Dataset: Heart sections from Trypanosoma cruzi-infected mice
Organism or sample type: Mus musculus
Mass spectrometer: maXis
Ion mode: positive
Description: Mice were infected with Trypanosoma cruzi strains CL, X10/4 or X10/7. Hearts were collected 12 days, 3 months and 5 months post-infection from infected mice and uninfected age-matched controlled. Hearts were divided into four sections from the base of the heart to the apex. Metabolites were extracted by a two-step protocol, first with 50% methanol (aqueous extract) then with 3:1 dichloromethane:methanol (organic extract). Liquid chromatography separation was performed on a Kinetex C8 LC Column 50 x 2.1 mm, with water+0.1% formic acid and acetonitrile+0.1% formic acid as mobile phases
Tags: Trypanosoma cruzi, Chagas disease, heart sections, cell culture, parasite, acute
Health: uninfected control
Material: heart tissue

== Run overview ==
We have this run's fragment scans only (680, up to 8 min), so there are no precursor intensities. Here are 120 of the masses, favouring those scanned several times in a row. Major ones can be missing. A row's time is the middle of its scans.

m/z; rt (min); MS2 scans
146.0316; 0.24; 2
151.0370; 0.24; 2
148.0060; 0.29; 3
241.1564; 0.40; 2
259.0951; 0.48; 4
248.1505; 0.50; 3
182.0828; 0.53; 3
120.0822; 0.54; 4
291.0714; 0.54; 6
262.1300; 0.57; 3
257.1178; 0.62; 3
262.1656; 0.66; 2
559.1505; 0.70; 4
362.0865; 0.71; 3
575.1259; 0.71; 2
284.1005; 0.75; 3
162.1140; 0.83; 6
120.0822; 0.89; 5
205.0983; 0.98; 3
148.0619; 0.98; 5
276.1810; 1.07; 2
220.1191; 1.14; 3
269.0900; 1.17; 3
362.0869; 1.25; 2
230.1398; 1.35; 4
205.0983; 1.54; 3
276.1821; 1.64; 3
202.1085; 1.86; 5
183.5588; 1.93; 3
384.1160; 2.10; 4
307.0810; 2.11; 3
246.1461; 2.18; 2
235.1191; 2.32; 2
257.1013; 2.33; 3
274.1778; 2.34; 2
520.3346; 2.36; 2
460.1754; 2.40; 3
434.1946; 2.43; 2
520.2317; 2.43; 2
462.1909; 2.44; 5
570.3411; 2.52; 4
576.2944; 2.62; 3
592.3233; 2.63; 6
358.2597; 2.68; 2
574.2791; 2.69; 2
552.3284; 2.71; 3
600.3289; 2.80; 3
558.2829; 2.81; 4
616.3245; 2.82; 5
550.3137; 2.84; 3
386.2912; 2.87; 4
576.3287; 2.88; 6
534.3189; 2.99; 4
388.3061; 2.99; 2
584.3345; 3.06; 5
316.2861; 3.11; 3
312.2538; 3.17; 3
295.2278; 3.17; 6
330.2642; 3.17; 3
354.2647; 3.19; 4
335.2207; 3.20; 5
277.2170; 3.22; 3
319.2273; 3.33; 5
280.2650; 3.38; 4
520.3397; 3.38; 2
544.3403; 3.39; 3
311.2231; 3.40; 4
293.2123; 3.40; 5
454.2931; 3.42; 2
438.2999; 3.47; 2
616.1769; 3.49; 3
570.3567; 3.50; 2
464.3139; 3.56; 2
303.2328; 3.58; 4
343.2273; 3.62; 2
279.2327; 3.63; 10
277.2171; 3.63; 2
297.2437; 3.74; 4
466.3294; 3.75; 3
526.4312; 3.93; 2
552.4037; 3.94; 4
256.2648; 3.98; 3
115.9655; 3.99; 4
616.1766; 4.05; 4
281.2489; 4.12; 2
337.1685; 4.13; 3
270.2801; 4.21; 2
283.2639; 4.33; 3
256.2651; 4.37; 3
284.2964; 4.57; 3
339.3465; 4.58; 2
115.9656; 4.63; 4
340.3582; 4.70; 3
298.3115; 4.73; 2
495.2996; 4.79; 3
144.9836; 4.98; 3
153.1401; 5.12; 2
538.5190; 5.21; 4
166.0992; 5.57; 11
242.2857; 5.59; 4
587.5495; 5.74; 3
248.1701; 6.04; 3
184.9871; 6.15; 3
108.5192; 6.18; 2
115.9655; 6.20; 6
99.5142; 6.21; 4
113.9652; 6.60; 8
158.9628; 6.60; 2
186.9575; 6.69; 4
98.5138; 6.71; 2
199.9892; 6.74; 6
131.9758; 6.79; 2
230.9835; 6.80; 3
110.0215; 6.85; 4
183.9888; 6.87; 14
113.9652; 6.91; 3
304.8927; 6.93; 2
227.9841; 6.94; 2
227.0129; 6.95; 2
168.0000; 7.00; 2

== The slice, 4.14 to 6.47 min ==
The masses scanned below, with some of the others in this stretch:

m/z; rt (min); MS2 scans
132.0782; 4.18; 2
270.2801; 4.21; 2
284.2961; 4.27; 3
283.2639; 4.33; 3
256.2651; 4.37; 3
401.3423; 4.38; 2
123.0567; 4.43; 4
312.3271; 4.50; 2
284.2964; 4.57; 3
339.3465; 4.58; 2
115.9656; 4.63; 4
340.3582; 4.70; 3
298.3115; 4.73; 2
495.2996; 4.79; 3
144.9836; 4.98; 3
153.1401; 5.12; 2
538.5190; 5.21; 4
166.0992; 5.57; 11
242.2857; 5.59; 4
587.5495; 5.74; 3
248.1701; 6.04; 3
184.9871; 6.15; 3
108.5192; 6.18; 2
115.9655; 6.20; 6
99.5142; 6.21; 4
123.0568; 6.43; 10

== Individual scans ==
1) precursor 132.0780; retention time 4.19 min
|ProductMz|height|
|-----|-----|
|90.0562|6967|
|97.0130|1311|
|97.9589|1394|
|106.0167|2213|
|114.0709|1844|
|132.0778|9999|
Ion C4H10N3O2+, likely [M+H]+ of C4H9N3O2; structure open. Estimated probability 0.96.
Possible structures (probability):
  Creatine, CN(CC(=O)O)C(=N)N as [M+H]+: 39%
  5,6-Dihydrouracil, O=C1CCNC(=O)N1 as [M+NH4]+: 3%
  something else: 58%
Peaks:
  m/z 90.0562 C3H8NO2+ (CH2N2 lost)
  m/z 132.0778 C4H10N3O2+ precursor

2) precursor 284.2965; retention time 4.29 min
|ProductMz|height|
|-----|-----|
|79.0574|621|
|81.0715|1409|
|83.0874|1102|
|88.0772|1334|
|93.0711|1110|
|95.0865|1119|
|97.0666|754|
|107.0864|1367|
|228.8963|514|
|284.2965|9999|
Ion formula C18H38NO+; adduct and structure open. Estimated probability 0.96.
Peaks:
  m/z 81.0715 C6H9+
  m/z 83.0874 C6H11+
  m/z 88.0772 C4H10NO+ (C14H28 lost)
  m/z 93.0711 C7H9+
  m/z 95.0865 C7H11+
  m/z 97.0666 C6H9O+
  m/z 107.0864 C8H11+
  m/z 284.2965 C18H38NO+ precursor

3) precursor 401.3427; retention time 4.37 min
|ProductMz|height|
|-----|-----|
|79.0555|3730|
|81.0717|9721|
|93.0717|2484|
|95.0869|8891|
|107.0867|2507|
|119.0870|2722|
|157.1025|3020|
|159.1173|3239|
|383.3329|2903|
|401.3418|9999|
Ion C27H45O2+, likely [M+H]+ of C27H44O2; structure open. Estimated probability 0.97. Likely class: Steroids and steroid derivatives.
Possible structures for C27H44O2 [M+H]+ (probability):
  7-Oxocholesterol, CC(C)CCCC(C)C1CCC2C3C(=O)C=C4CC(O)CCC4(C)C3CCC12C: 19%
  alfacalcidol, C=C1C(=CC=C2CCCC3(C)C2CCC3C(C)CCCC(C)C)CC(O)CC1O: 9%
  CC(C)CCCC(C)C1CCC2C3CC(=O)C4=CC(O)CCC4(C)C3CCC12C (in silico): 3%
  something else: 69%
Peaks:
  m/z 79.0555 C6H7+
  m/z 81.0717 C6H9+
  m/z 93.0717 C7H9+
  m/z 95.0869 C7H11+
  m/z 107.0867 C8H11+
  m/z 119.0870 C9H11+
  m/z 157.1025 C12H13+
  m/z 159.1173 C12H15+
  m/z 383.3329 C27H43O+ (H2O lost)
  m/z 401.3418 C27H45O2+ precursor

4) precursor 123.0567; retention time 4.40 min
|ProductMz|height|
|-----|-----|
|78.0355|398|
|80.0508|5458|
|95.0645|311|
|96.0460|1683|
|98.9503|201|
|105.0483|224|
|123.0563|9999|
Ion formula C6H7N2O+; adduct and structure open. Estimated probability 1.00.
Peaks:
  m/z 78.0355 C5H4N+ (CH3NO lost)
  m/z 80.0508 C5H6N+ (HNCO lost)
  m/z 96.0460 C5H6NO+ (HCN lost)
  m/z 123.0563 C6H7N2O+ precursor

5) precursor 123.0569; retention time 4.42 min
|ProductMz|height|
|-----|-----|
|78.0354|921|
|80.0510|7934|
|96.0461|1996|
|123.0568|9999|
[M+H]+ of C6H6N2O: Nicotinamide, NC(=O)c1cccnc1. Estimated probability 0.90.
Possible structures for C6H6N2O [M+H]+ (probability):
  Nicotinamide, NC(=O)c1cccnc1: 90%
  something else: 10%
Peaks:
  m/z 78.0354 C5H4N+ (CH3NO lost)
  m/z 80.0510 C5H6N+ (HNCO lost)
  m/z 96.0461 C5H6NO+ (HCN lost)
  m/z 123.0568 C6H7N2O+ precursor

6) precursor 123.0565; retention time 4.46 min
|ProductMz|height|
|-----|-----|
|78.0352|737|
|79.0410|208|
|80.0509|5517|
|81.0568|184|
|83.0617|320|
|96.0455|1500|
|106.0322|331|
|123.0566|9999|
[M+H]+ of C6H6N2O: Nicotinamide, NC(=O)c1cccnc1. Estimated probability 0.90.
Possible structures for C6H6N2O [M+H]+ (probability):
  Nicotinamide, NC(=O)c1cccnc1: 90%
  something else: 10%
Peaks:
  m/z 78.0352 C5H4N+ (CH3NO lost)
  m/z 80.0509 C5H6N+ (HNCO lost)
  m/z 96.0455 C5H6NO+ (HCN lost)
  m/z 123.0566 C6H7N2O+ precursor

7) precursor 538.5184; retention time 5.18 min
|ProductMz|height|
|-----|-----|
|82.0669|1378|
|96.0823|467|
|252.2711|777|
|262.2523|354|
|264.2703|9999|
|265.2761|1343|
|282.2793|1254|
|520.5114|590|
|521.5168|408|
[M+H]+ of Cer 18:1;O2/16:0, C34H67NO3 (rule-based lipid annotation).
Peaks:
  m/z 82.0669 C5H8N+
  m/z 96.0823 C6H10N+
  m/z 252.2711 C17H34N+
  m/z 264.2703 C18H34N+
  m/z 282.2793 C18H36NO+
  m/z 520.5114 C34H66NO2+ (H2O lost)

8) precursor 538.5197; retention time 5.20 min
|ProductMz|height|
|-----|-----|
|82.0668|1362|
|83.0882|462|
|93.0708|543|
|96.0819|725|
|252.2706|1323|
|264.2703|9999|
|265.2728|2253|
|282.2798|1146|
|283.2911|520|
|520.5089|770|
The fragments point to ceramide: Cer 18:1;O2/16:0, C34H67NO3, [M+H]+. Double-bond positions are not determined.
Peaks:
  m/z 82.0668 C5H8N+
  m/z 93.0708 C7H9+
  m/z 96.0819 C6H10N+
  m/z 252.2706 C17H34N+
  m/z 264.2703 C18H34N+
  m/z 282.2798 C18H36NO+
  m/z 520.5089 C34H66NO2+ (H2O lost)

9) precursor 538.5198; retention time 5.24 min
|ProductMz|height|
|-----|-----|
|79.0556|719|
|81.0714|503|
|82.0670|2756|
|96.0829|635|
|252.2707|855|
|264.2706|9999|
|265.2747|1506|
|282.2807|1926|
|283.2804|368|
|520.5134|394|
Fragments are those of a ceramide. Mass fits Cer 18:1;O2/16:0, C34H67NO3, as [M+H]+.
Peaks:
  m/z 79.0556 C6H7+
  m/z 81.0714 C6H9+
  m/z 82.0670 C5H8N+
  m/z 96.0829 C6H10N+
  m/z 252.2707 C17H34N+
  m/z 264.2706 C18H34N+
  m/z 282.2807 C18H36NO+

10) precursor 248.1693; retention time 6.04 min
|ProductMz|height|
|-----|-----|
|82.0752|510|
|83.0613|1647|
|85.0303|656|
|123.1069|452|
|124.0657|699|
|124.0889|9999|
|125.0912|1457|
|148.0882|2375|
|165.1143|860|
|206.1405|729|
Ion formula probably C12H19N6+. The selected precursor is its M+1 isotope peak. Estimated probability 0.85.

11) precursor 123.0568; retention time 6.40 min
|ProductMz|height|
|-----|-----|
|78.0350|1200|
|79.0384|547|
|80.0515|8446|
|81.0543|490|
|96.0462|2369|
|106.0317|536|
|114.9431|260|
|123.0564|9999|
[M+H]+ of C6H6N2O: Nicotinamide, NC(=O)c1cccnc1. Estimated probability 0.90.
Possible structures for C6H6N2O [M+H]+ (probability):
  Nicotinamide, NC(=O)c1cccnc1: 90%
  something else: 10%
Peaks:
  m/z 78.0350 C5H4N+ (CH3NO lost)
  m/z 80.0515 C5H6N+ (HNCO lost)
  m/z 96.0462 C5H6NO+ (HCN lost)
  m/z 123.0564 C6H7N2O+ precursor

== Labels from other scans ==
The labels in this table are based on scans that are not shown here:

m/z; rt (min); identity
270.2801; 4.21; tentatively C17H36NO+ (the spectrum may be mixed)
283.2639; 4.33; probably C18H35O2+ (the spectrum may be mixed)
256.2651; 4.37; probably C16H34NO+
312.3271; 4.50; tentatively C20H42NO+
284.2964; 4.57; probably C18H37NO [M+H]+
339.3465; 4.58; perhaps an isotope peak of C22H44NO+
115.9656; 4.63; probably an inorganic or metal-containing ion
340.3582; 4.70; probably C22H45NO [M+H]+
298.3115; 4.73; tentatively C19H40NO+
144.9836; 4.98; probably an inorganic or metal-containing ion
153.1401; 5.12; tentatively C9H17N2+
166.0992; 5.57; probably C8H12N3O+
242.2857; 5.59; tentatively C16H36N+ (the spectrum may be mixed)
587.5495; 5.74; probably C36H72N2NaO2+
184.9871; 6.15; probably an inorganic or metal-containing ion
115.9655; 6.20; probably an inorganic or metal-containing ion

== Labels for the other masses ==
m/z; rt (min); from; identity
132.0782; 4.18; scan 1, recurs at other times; probably C4H9N3O2 [M+H]+ (perhaps background, or a peak's tail)
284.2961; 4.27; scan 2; C18H38NO+
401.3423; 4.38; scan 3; probably C27H44O2 [M+H]+
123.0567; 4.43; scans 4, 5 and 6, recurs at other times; Nicotinamide, C6H6N2O [M+H]+ (perhaps background, or a peak's tail)
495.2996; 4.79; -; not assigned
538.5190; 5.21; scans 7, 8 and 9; Cer 18:1;O2/16:0, C34H67NO3 [M+H]+
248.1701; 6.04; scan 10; perhaps an isotope peak of C12H19N6+
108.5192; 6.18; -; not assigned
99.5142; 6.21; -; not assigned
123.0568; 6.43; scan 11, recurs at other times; Nicotinamide, C6H6N2O [M+H]+ (perhaps background, or a peak's tail)